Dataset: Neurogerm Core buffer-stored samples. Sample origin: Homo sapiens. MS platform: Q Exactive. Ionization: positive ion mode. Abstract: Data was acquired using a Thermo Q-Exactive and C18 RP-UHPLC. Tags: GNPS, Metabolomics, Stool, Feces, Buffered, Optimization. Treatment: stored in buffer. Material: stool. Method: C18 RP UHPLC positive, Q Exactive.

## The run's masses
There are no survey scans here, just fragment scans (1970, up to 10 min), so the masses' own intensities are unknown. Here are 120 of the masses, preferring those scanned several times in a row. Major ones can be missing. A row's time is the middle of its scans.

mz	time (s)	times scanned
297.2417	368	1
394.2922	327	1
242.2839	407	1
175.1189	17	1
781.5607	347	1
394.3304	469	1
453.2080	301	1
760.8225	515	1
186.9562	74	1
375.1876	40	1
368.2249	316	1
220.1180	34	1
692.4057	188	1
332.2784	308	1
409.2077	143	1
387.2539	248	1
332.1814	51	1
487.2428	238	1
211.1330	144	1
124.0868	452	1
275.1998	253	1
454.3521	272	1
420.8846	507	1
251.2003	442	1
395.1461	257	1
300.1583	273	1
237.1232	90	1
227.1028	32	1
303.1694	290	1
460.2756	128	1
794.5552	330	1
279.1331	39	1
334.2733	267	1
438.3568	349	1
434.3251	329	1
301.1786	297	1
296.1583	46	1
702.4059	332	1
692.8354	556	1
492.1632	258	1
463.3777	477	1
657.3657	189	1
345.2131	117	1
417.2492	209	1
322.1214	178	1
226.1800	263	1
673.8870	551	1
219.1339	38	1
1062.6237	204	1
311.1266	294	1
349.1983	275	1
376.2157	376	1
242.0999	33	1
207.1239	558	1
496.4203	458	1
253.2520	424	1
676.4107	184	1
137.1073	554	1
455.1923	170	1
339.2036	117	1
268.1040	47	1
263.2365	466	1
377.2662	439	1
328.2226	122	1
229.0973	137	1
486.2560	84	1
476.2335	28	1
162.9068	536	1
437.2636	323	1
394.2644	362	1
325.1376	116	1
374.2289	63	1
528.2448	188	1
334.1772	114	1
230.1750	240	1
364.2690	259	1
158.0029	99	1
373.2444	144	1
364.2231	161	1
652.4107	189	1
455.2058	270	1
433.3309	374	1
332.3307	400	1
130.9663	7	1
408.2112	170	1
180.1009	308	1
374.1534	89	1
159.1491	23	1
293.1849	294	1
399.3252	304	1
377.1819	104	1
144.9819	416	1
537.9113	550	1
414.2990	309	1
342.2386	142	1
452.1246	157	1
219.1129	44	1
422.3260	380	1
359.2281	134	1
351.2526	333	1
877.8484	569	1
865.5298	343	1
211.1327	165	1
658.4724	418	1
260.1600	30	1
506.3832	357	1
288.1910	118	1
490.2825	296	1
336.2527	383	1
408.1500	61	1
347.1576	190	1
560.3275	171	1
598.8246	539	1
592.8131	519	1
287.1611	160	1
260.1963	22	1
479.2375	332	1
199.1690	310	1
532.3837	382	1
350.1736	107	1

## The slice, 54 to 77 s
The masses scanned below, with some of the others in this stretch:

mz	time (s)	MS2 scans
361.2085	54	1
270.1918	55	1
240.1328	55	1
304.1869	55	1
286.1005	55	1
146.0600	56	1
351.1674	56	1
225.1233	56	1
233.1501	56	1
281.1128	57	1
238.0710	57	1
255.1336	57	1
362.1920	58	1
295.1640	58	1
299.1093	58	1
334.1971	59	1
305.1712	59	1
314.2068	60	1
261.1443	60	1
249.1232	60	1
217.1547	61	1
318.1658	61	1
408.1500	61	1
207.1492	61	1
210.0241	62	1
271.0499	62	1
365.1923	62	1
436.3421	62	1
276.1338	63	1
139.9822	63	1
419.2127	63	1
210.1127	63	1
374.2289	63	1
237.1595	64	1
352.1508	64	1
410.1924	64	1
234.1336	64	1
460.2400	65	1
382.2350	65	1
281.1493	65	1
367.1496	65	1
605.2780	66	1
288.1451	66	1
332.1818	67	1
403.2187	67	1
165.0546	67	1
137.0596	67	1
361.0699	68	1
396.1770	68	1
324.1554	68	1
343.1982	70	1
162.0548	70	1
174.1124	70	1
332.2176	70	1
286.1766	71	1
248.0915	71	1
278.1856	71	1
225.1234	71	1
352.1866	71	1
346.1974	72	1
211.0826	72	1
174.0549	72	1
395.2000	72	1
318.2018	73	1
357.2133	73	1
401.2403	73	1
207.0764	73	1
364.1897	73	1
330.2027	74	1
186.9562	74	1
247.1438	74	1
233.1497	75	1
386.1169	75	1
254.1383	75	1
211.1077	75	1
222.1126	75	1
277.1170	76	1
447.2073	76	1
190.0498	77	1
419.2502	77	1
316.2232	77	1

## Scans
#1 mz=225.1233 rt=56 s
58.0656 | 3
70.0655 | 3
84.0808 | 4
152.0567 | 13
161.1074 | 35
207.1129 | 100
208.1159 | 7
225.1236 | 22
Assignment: C11H17N2O3+; most likely C11H16N2O3 as [M+H]+. No structure assigned.
Peaks: m/z 84.0808 C5H10N+; m/z 161.1074 C10H13N2+ (CH2O2 + H2O lost); m/z 207.1129 C11H15N2O2+ (H2O lost); m/z 225.1236 C11H17N2O3+ (precursor)

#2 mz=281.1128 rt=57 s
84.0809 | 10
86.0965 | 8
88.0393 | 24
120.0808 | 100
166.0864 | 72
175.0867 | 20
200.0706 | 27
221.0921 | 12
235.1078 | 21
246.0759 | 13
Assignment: [M+H]+ of Asp-Phe (C13H16N2O5); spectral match. NC(CC(=O)O)C(=O)NC(Cc1ccccc1)C(=O)O.
Peaks: m/z 88.0393 C3H6NO2+; m/z 120.0808 C8H10N+ phenylalanine immonium; m/z 166.0864 C9H12NO2+; m/z 175.0867 C10H11N2O+; m/z 200.0706 C12H10NO2+; m/z 221.0921 C11H13N2O3+ (C2H4O2 lost); m/z 235.1078 C12H15N2O3+ (CH2O2 lost); m/z 246.0759 C13H12NO4+ (H2O + NH3 lost)

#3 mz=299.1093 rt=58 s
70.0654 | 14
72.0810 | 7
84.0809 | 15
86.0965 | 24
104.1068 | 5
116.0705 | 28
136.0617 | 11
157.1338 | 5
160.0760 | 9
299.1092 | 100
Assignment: By mass alone: 136.0617 C5H6N5+, 104.1068 C5H14NO+, 86.0965 C5H12N+, 84.0809 C5H10N+, 72.0810 C4H10N+, 70.0654 C4H8N+. Ranked ion formulas (unconfirmed): C10H15N6O5+ 0.40.

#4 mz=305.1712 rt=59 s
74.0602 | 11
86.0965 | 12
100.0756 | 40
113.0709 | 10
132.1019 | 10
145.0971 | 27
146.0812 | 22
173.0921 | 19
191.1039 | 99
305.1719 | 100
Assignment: Best ion formula, uncertain: C13H25N2O6+. A better scan would help confirm this.
Peaks: m/z 74.0602 C3H8NO+; m/z 86.0965 C5H12N+; m/z 100.0756 C5H10NO+; m/z 113.0709 C5H9N2O+; m/z 132.1019 C6H14NO2+; m/z 145.0971 C6H13N2O2+; m/z 146.0812 C6H12NO3+; m/z 173.0921 C7H13N2O3+; m/z 305.1719 C13H25N2O6+ (precursor)

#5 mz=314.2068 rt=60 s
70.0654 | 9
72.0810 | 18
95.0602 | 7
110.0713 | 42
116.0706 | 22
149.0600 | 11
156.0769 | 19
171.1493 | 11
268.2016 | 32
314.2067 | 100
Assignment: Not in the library, but it fragments like a known compound (CCCCCCCCC(=O)NC(Cc1c[nH]cn1)C(=O)O) offset by +18.0106 = +H2O. That gives C15H28N3O4+. The scaffold is a hypothesis.
Peaks: m/z 70.0654 C4H8N+; m/z 72.0810 C4H10N+; m/z 95.0602 C5H7N2+; m/z 110.0713 C5H8N3+; m/z 116.0706 C5H10NO2+; m/z 156.0769 C6H10N3O2+; m/z 268.2016 C14H26N3O2+ (CH2O2 lost); m/z 314.2067 C15H28N3O4+ (precursor)

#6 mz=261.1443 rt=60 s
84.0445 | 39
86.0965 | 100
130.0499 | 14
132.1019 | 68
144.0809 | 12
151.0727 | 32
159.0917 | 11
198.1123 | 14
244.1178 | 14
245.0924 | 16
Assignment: [M+H]+ of C11H20N2O5. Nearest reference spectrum gamma-Glutamylleucine, CC(C)CC(NC(=O)CCC(N)C(=O)O)C(=O)O; the fit is partial, so an isomer is as likely.
Peaks: m/z 84.0445 C4H6NO+; m/z 86.0965 C5H12N+; m/z 130.0499 C5H8NO3+; m/z 132.1019 C6H14NO2+; m/z 198.1123 C10H16NO3+ (CH5NO2 lost); m/z 244.1178 C11H18NO5+ (NH3 lost)

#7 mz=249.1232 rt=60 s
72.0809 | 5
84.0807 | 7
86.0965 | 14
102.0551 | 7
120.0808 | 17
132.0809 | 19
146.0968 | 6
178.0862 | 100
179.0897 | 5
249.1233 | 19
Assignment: C13H17N2O3+; most likely C13H16N2O3 as [M+H]+. No structure assigned.
Peaks: m/z 72.0809 C4H10N+; m/z 84.0807 C5H10N+; m/z 86.0965 C5H12N+; m/z 102.0551 C4H8NO2+; m/z 120.0808 C8H10N+; m/z 132.0809 C9H10N+; m/z 146.0968 C10H12N+; m/z 178.0862 C10H12NO2+ (C3H5NO lost); m/z 249.1233 C13H17N2O3+ (precursor)

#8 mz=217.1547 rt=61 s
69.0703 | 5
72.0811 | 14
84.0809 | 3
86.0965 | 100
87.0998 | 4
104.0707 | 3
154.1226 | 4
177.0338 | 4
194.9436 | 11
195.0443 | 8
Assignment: C10H21N2O3+; most likely C10H20N2O3 as [M+H]+. No structure assigned. Likely class: Carboxylic acids and derivatives.
Peaks: m/z 69.0703 C5H9+; m/z 72.0811 C4H10N+; m/z 86.0965 C5H12N+

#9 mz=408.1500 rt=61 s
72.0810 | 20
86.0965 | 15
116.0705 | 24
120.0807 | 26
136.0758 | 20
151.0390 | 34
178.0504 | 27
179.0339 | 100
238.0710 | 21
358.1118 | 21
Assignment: Composition C16H26NO11+; not identified further. Likely class: Organooxygen compounds.
Peaks: m/z 72.0810 C4H10N+; m/z 86.0965 C5H12N+; m/z 116.0705 C5H10NO2+; m/z 120.0807 C8H10N+; m/z 136.0758 C8H10NO+; m/z 151.0390 C8H7O3+; m/z 178.0504 C9H8NO3+; m/z 179.0339 C9H7O4+; m/z 358.1118 C15H20NO9+

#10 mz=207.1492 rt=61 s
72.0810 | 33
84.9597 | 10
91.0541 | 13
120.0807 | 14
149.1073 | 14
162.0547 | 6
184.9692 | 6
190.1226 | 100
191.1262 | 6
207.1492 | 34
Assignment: C12H19N2O+; most likely C12H18N2O as [M+H]+. No structure assigned.
Candidates for C12H18N2O [M+H]+, with the chance of each: N-(4-aminobutyl)-2-phenylacetamide, NCCCCNC(=O)Cc1ccccc1 (in silico) 0.22; none of these 0.78
Peaks: m/z 72.0810 C4H10N+; m/z 91.0541 C7H7+; m/z 120.0807 C8H10N+ (C4H9NO lost); m/z 149.1073 C9H13N2+ (C3H6O lost); m/z 190.1226 C12H16NO+ (NH3 lost); m/z 207.1492 C12H19N2O+ (precursor)

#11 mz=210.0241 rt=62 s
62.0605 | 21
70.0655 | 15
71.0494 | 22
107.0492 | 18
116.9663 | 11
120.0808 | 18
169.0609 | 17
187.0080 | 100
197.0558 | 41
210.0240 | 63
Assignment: No confident match or formula.

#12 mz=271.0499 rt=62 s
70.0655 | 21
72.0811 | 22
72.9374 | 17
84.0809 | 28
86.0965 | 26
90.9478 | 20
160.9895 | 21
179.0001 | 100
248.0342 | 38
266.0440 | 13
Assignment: Probably not a sample metabolite as such: iron adduct ion, FeC10H17NO4+.

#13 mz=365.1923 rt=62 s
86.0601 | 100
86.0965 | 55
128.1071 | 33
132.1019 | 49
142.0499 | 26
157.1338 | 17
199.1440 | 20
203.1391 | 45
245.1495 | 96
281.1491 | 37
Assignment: C15H29N2O8+; most likely C15H28N2O8 as [M+H]+. No structure assigned.
Peaks: m/z 86.0601 C4H8NO+; m/z 86.0965 C5H12N+; m/z 128.1071 C7H14NO+; m/z 132.1019 C6H14NO2+; m/z 142.0499 C6H8NO3+; m/z 157.1338 C8H17N2O+; m/z 199.1440 C10H19N2O2+; m/z 203.1391 C9H19N2O3+; m/z 245.1495 C11H21N2O4+; m/z 281.1491 C14H21N2O4+

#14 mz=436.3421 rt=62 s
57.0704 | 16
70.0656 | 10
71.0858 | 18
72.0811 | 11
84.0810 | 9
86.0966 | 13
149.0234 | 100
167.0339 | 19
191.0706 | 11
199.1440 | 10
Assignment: C26H46NO4+; most likely C26H42O4 as [M+NH4]+. No structure assigned.
Peaks: m/z 57.0704 C4H9+; m/z 71.0858 C5H11+; m/z 149.0234 C8H5O3+; m/z 167.0339 C8H7O4+; m/z 191.0706 C11H11O3+

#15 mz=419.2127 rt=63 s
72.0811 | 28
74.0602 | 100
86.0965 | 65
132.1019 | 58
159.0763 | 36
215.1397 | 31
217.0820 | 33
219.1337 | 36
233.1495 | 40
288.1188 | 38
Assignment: C17H31N4O8+; most likely C17H30N4O8 as [M+H]+. No structure assigned.
Peaks: m/z 72.0811 C4H10N+; m/z 74.0602 C3H8NO+; m/z 86.0965 C5H12N+; m/z 132.1019 C6H14NO2+; m/z 159.0763 C6H11N2O3+; m/z 215.1397 C10H19N2O3+; m/z 217.0820 C8H13N2O5+; m/z 219.1337 C9H19N2O4+; m/z 233.1495 C10H21N2O4+; m/z 288.1188 C11H18N3O6+

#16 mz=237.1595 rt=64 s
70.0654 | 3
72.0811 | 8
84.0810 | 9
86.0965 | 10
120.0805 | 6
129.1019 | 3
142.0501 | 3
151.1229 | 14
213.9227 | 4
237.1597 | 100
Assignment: Composition C13H21N2O2+; not identified further.
Peaks: m/z 70.0654 C4H8N+; m/z 72.0811 C4H10N+; m/z 84.0810 C5H10N+; m/z 86.0965 C5H12N+; m/z 120.0805 C8H10N+; m/z 129.1019 C6H13N2O+; m/z 151.1229 C9H15N2+ (C4H6O2 lost); m/z 237.1597 C13H21N2O2+ (precursor)

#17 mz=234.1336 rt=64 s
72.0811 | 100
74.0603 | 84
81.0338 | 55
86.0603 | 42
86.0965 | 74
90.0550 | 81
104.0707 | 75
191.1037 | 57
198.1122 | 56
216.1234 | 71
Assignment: C10H20NO5+; most likely C10H19NO5 as [M+H]+. No structure assigned.
Peaks: m/z 72.0811 C4H10N+; m/z 74.0603 C3H8NO+; m/z 81.0338 C5H5O+; m/z 86.0603 C4H8NO+; m/z 86.0965 C5H12N+; m/z 90.0550 C3H8NO2+; m/z 104.0707 C4H10NO2+; m/z 198.1122 C10H16NO3+ (2 H2O lost); m/z 216.1234 C10H18NO4+ (H2O lost)

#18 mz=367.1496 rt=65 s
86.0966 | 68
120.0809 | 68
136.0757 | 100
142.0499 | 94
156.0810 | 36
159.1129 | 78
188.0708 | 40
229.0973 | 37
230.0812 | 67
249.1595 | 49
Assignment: Best ion formula, uncertain: C17H23N2O7+.
Peaks: m/z 86.0966 C5H12N+; m/z 120.0809 C8H10N+; m/z 136.0757 C8H10NO+; m/z 142.0499 C6H8NO3+; m/z 156.0810 C11H10N+; m/z 159.1129 C7H15N2O2+; m/z 188.0708 C11H10NO2+; m/z 229.0973 C13H13N2O2+; m/z 230.0812 C13H12NO3+; m/z 249.1595 C14H21N2O2+

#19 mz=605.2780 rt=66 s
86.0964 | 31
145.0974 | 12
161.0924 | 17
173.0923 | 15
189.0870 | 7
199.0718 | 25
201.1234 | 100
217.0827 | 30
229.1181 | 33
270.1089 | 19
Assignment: By mass alone: 161.0924 C6H13N2O3+, 145.0974 C6H13N2O2+, 86.0964 C5H12N+. Ranked ion formulas (unconfirmed): C24H41N6O12+ 0.09.

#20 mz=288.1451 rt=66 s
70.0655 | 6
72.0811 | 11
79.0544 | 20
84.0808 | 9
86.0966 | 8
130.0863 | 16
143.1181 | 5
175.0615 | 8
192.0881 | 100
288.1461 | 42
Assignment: Best ion formula, uncertain: C14H18N5O2+.
Peaks: m/z 70.0655 C4H8N+; m/z 72.0811 C4H10N+; m/z 79.0544 C6H7+; m/z 84.0808 C5H10N+; m/z 86.0966 C5H12N+; m/z 130.0863 C6H12NO2+; m/z 175.0615 C8H7N4O+; m/z 192.0881 C8H10N5O+ (C6H8O lost); m/z 288.1461 C14H18N5O2+ (precursor)

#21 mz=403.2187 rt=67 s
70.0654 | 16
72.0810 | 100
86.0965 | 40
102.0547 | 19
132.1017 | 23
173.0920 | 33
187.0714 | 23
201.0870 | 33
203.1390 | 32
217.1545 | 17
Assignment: C17H31N4O7+; most likely C17H30N4O7 as [M+H]+. No structure assigned.
Peaks: m/z 70.0654 C4H8N+; m/z 72.0810 C4H10N+; m/z 86.0965 C5H12N+; m/z 102.0547 C4H8NO2+; m/z 132.1017 C6H14NO2+; m/z 173.0920 C7H13N2O3+; m/z 187.0714 C7H11N2O4+; m/z 201.0870 C8H13N2O4+; m/z 203.1390 C9H19N2O3+; m/z 217.1545 C10H21N2O3+

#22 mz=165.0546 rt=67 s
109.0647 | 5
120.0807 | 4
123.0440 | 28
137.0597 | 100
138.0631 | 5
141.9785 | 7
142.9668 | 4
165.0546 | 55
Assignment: Composition C9H9O3+; not identified further.
Peaks: m/z 109.0647 C7H9O+ (C2O2 lost); m/z 123.0440 C7H7O2+ (C2H2O lost); m/z 137.0597 C8H9O2+ (CO lost); m/z 165.0546 C9H9O3+ (precursor)

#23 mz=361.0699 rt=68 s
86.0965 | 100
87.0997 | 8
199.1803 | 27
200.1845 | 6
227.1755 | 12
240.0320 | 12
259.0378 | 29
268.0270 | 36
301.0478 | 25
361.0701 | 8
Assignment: By mass alone: 86.0965 C5H12N+. Ranked ion formulas (unconfirmed): C13H17N2O8S+ 0.48.

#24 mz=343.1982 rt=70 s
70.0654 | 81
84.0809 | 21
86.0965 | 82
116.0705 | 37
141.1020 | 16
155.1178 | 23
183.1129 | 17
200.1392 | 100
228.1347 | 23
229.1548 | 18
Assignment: C15H27N4O5+; most likely C15H26N4O5 as [M+H]+. No structure assigned.
Candidates for C15H26N4O5 [M+H]+, with the chance of each: Asn-Ile-Pro, CCC(C)C(NC(=O)C(N)CC(N)=O)C(=O)N1CCCC1C(=O)O 0.12; Asn-Leu-Pro, CC(C)CC(NC(=O)C(N)CC(N)=O)C(=O)N1CCCC1C(=O)O 0.06; none of these 0.82
Peaks: m/z 70.0654 C4H8N+; m/z 84.0809 C5H10N+; m/z 86.0965 C5H12N+; m/z 116.0705 C5H10NO2+; m/z 141.1020 C7H13N2O+; m/z 155.1178 C8H15N2O+; m/z 183.1129 C9H15N2O2+; m/z 200.1392 C9H18N3O2+; m/z 228.1347 C10H18N3O3+; m/z 229.1548 C11H21N2O3+

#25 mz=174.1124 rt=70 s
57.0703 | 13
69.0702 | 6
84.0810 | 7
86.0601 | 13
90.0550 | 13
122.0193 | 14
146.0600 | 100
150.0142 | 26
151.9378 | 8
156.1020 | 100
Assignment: Best ion formula, uncertain: C8H16NO3+.

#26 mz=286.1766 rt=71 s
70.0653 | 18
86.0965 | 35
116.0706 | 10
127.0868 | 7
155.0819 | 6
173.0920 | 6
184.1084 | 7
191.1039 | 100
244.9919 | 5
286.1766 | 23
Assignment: By mass alone: 173.0920 C7H13N2O3+, 127.0868 C6H11N2O+, 116.0706 C5H10NO2+, 86.0965 C5H12N+, 70.0653 C4H8N+.

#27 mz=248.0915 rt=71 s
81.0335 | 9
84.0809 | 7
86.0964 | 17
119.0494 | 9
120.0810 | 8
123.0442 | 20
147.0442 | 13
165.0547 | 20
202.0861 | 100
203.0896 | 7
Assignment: C13H14NO4+; most likely C13H13NO4 as [M+H]+. No structure assigned.
Candidates for C13H13NO4 [M+H]+, with the chance of each: 2-(but-2-ynoylamino)-3-(4-hydroxyphenyl)propanoic acid, CC#CC(=O)NC(Cc1ccc(O)cc1)C(=O)O 0.40; none of these 0.60
Peaks: m/z 81.0335 C5H5O+; m/z 84.0809 C5H10N+; m/z 119.0494 C8H7O+; m/z 120.0810 C8H10N+; m/z 123.0442 C7H7O2+; m/z 147.0442 C9H7O2+; m/z 165.0547 C9H9O3+ (C4H5NO lost); m/z 202.0861 C12H12NO2+ (CH2O2 lost)

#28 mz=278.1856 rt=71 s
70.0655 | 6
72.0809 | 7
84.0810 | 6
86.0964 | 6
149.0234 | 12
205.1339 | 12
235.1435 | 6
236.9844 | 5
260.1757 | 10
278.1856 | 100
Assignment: Best ion formula, uncertain: C15H24N3O2+.
Peaks: m/z 70.0655 C4H8N+; m/z 72.0809 C4H10N+; m/z 84.0810 C5H10N+; m/z 86.0964 C5H12N+; m/z 205.1339 C12H17N2O+ (C3H7NO lost); m/z 235.1435 C13H19N2O2+ (C2H5N lost); m/z 260.1757 C15H22N3O+ (H2O lost); m/z 278.1856 C15H24N3O2+ (precursor)

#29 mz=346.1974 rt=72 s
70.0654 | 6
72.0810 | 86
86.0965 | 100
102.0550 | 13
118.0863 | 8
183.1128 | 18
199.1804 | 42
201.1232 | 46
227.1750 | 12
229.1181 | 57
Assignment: C15H28N3O6+; most likely C15H27N3O6 as [M+H]+. No structure assigned.
Peaks: m/z 70.0654 C4H8N+; m/z 72.0810 C4H10N+; m/z 86.0965 C5H12N+; m/z 102.0550 C4H8NO2+; m/z 118.0863 C5H12NO2+; m/z 183.1128 C9H15N2O2+; m/z 199.1804 C11H23N2O+; m/z 201.1232 C9H17N2O3+; m/z 227.1750 C12H23N2O2+; m/z 229.1181 C10H17N2O4+

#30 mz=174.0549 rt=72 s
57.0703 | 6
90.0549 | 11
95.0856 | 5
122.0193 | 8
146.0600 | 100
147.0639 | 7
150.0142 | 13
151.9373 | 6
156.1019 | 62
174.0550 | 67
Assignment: C10H8NO2+; most likely C10H7NO2 as [M+H]+. No structure assigned.
Candidates for C10H7NO2 [M+H]+, with the chance of each: 2-quinolinecarboxylic acid, O=C(O)c1ccc2ccccc2n1 0.46; none of these 0.54
Peaks: m/z 146.0600 C9H8NO+ (CO lost); m/z 174.0550 C10H8NO2+ (precursor)

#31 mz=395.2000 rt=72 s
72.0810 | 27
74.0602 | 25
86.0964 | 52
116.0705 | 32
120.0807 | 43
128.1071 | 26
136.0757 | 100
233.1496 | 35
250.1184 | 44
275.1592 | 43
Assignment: By mass alone: 136.0757 C8H10NO+, 128.1071 C7H14NO+, 120.0807 C8H10N+, 116.0705 C5H10NO2+, 86.0964 C5H12N+, 74.0602 C3H8NO+, 72.0810 C4H10N+.

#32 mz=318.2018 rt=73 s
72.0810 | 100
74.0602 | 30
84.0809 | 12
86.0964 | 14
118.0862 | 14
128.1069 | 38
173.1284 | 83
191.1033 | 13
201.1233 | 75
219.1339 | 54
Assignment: C14H28N3O5+; most likely C14H27N3O5 as [M+H]+. No structure assigned.
Candidates for C14H27N3O5 [M+H]+, with the chance of each: Val-Thr-Val, CC(C)C(N)C(=O)NC(C(=O)NC(C(=O)O)C(C)C)C(C)O 0.49; none of these 0.51
Peaks: m/z 72.0810 C4H10N+; m/z 74.0602 C3H8NO+; m/z 84.0809 C5H10N+; m/z 86.0964 C5H12N+; m/z 118.0862 C5H12NO2+; m/z 128.1069 C7H14NO+; m/z 173.1284 C8H17N2O2+; m/z 191.1033 C7H15N2O4+; m/z 201.1233 C9H17N2O3+; m/z 219.1339 C9H19N2O4+ (C5H9NO lost)

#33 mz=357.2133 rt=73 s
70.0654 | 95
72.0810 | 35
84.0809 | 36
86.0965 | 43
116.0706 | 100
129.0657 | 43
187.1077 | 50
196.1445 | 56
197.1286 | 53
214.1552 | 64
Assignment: C16H29N4O5+; most likely C16H28N4O5 as [M+H]+. No structure assigned.
Candidates for C16H28N4O5 [M+H]+, with the chance of each: Gln-Ile-Pro, CCC(C)C(NC(=O)C(N)CCC(N)=O)C(=O)N1CCCC1C(=O)O 0.14; Gln-Leu-Pro, CC(C)CC(NC(=O)C(N)CCC(N)=O)C(=O)N1CCCC1C(=O)O 0.08; none of these 0.78
Peaks: m/z 70.0654 C4H8N+; m/z 72.0810 C4H10N+; m/z 84.0809 C5H10N+; m/z 86.0965 C5H12N+; m/z 116.0706 C5H10NO2+; m/z 129.0657 C5H9N2O2+; m/z 187.1077 C8H15N2O3+; m/z 196.1445 C10H18N3O+; m/z 197.1286 C10H17N2O2+; m/z 214.1552 C10H20N3O2+

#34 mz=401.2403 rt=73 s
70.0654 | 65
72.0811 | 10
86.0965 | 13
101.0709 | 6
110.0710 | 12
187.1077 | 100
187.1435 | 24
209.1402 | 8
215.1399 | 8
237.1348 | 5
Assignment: C18H33N4O6+; most likely C18H32N4O6 as [M+H]+. No structure assigned.
Candidates for C18H32N4O6 [M+H]+, with the chance of each: CCC(C)C(NC(=O)C(N)C(C)O)C(=O)N1CCCC1C(=O)NC(C)C(=O)O (in silico) 0.08; CC(C)CC(NC(=O)C(N)C(C)O)C(=O)N1CCCC1C(=O)NC(C)C(=O)O (in silico) 0.06; none of these 0.86
Peaks: m/z 70.0654 C4H8N+; m/z 72.0811 C4H10N+; m/z 86.0965 C5H12N+; m/z 101.0709 C4H9N2O+; m/z 110.0710 C5H8N3+; m/z 187.1077 C8H15N2O3+; m/z 187.1435 C9H19N2O2+; m/z 209.1402 C10H17N4O+; m/z 215.1399 C10H19N2O3+; m/z 237.1348 C11H17N4O2+

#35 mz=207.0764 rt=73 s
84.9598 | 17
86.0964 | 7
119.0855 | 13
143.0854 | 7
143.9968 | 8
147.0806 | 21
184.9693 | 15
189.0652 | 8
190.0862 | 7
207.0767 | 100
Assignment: Best ion formula, uncertain: C10H11N2O3+.

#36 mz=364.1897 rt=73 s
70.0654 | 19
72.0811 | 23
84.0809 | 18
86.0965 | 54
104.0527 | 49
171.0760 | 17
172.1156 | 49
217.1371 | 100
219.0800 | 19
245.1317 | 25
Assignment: C15H30N3O5S+; most likely C15H29N3O5S as [M+H]+. No structure assigned.
Peaks: m/z 70.0654 C4H8N+; m/z 72.0811 C4H10N+; m/z 84.0809 C5H10N+; m/z 86.0965 C5H12N+; m/z 104.0527 C4H10NS+; m/z 171.0760 C7H11N2O3+; m/z 172.1156 C9H18NS+; m/z 217.1371 C10H21N2OS+; m/z 219.0800 C8H15N2O3S+; m/z 245.1317 C11H21N2O2S+

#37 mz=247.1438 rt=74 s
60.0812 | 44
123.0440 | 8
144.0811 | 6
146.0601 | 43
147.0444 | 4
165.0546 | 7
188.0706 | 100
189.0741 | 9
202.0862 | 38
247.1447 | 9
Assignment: Level 3: C14H18N2O2 | [M+H]+ | Hypaphorine or isomer | C[N+](C)(C)C(Cc1c[nH]c2ccccc12)C(=O)[O-].
Peaks: m/z 60.0812 C3H10N+; m/z 144.0811 C10H10N+; m/z 146.0601 C9H8NO+; m/z 188.0706 C11H10NO2+ (C3H9N lost); m/z 247.1447 C14H19N2O2+ (precursor)

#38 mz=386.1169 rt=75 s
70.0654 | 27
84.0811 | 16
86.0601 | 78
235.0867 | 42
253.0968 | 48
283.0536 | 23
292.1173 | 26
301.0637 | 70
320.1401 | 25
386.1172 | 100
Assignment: C19H20N3O4S+; most likely C19H19N3O4S as [M+H]+. No structure assigned.
Peaks: m/z 70.0654 C4H8N+; m/z 84.0811 C5H10N+; m/z 86.0601 C4H8NO+; m/z 235.0867 C15H11N2O+; m/z 253.0968 C15H13N2O2+; m/z 283.0536 C15H11N2O2S+; m/z 301.0637 C15H13N2O3S+ (C4H7NO lost); m/z 320.1401 C19H18N3O2+ (H2O2S lost); m/z 386.1172 C19H20N3O4S+ (precursor)

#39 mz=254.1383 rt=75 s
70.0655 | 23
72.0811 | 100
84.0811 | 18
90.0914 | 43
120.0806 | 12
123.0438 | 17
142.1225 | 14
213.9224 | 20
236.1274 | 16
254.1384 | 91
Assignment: C13H20NO4+; most likely C13H19NO4 as [M+H]+. No structure assigned.
Peaks: m/z 70.0655 C4H8N+; m/z 72.0811 C4H10N+; m/z 84.0811 C5H10N+; m/z 90.0914 C4H12NO+; m/z 120.0806 C8H10N+; m/z 123.0438 C7H7O2+; m/z 142.1225 C8H16NO+; m/z 236.1274 C13H18NO3+ (H2O lost); m/z 254.1384 C13H20NO4+ (precursor)

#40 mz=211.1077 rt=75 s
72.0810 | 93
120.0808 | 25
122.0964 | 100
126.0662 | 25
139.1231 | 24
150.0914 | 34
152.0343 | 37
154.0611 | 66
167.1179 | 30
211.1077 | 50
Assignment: C10H15N2O3+; most likely C10H14N2O3 as [M+H]+. No structure assigned.
Candidates for C10H14N2O3 [M+H]+, with the chance of each: NCCCCn1c(C=O)ccc1C(=O)O (in silico) 0.12; none of these 0.88
Peaks: m/z 72.0810 C4H10N+; m/z 120.0808 C8H10N+ (C2H5NO3 lost); m/z 122.0964 C8H12N+ (C2H3NO3 lost); m/z 139.1231 C8H15N2+ (C2O3 lost); m/z 150.0914 C9H12NO+ (CH3NO2 lost); m/z 152.0343 C7H6NO3+ (C3H9N lost); m/z 167.1179 C9H15N2O+ (CO2 lost); m/z 211.1077 C10H15N2O3+ (precursor)

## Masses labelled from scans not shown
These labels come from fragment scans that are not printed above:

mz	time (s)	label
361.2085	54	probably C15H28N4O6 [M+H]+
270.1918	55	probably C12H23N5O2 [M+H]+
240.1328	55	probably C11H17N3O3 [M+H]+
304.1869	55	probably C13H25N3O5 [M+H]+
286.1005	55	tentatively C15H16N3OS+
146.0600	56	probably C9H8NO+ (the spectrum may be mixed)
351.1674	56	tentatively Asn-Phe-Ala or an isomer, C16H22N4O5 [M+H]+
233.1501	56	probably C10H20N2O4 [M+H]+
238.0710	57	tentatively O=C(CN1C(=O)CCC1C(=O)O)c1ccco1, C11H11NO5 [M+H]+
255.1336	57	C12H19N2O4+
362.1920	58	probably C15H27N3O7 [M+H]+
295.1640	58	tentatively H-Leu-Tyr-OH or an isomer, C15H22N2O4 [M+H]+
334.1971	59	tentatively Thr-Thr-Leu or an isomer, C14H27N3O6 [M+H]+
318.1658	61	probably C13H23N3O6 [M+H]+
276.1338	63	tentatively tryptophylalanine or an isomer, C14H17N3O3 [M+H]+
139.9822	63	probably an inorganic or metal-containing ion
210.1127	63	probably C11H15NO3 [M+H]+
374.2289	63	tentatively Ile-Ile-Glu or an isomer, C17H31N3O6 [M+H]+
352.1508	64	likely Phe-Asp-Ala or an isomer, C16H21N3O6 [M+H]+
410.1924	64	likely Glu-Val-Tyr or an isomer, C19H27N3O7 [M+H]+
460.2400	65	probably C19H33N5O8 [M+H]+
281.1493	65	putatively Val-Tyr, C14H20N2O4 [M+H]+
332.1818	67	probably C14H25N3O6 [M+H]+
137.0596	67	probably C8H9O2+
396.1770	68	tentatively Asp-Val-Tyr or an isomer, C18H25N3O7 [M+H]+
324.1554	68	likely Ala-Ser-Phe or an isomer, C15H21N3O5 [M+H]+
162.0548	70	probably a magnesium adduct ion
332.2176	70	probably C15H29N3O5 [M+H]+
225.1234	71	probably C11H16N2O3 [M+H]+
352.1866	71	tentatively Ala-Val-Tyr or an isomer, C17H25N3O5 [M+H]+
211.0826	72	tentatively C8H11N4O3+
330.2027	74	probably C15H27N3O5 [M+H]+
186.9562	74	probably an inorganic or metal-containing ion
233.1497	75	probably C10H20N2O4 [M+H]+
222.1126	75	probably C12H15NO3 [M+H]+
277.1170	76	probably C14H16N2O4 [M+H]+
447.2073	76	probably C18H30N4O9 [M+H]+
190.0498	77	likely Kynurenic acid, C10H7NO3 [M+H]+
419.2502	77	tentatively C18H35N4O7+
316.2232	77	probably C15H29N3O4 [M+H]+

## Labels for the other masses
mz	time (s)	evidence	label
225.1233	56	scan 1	probably C11H16N2O3 [M+H]+
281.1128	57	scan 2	putatively Asp-Phe, C13H16N2O5 [M+H]+
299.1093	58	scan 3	unknown
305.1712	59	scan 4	tentatively C13H25N2O6+
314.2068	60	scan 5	C15H28N3O4+
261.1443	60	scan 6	tentatively gamma-Glutamylleucine or an isomer, C11H20N2O5 [M+H]+
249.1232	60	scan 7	probably C13H16N2O3 [M+H]+
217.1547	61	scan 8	probably C10H20N2O3 [M+H]+
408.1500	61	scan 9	C16H26NO11+
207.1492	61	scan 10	probably C12H18N2O [M+H]+
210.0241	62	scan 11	unknown
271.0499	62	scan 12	probably an iron adduct ion
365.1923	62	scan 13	probably C15H28N2O8 [M+H]+
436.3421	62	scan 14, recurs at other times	probably C26H42O4 [M+NH4]+ (perhaps background, or a peak's tail)
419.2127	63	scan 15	probably C17H30N4O8 [M+H]+
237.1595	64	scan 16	C13H21N2O2+
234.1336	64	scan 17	probably C10H19NO5 [M+H]+
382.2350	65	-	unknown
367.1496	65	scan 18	tentatively C17H23N2O7+
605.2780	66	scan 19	unknown
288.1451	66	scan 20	tentatively C14H18N5O2+
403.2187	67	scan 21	probably C17H30N4O7 [M+H]+
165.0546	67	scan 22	C9H9O3+
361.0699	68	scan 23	unknown
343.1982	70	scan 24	probably C15H26N4O5 [M+H]+
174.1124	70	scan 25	tentatively C8H16NO3+
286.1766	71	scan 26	unknown
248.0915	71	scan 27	probably C13H13NO4 [M+H]+
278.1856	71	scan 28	tentatively C15H24N3O2+
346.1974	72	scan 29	probably C15H27N3O6 [M+H]+
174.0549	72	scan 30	probably C10H7NO2 [M+H]+
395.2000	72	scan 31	unknown
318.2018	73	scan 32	probably C14H27N3O5 [M+H]+
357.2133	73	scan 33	probably C16H28N4O5 [M+H]+
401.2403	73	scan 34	probably C18H32N4O6 [M+H]+
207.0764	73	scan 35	tentatively C10H11N2O3+
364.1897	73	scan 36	probably C15H29N3O5S [M+H]+
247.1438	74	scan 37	tentatively Hypaphorine or an isomer, C14H18N2O2 [M+H]+
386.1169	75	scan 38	probably C19H19N3O4S [M+H]+
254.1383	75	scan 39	probably C13H19NO4 [M+H]+
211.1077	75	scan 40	probably C10H14N2O3 [M+H]+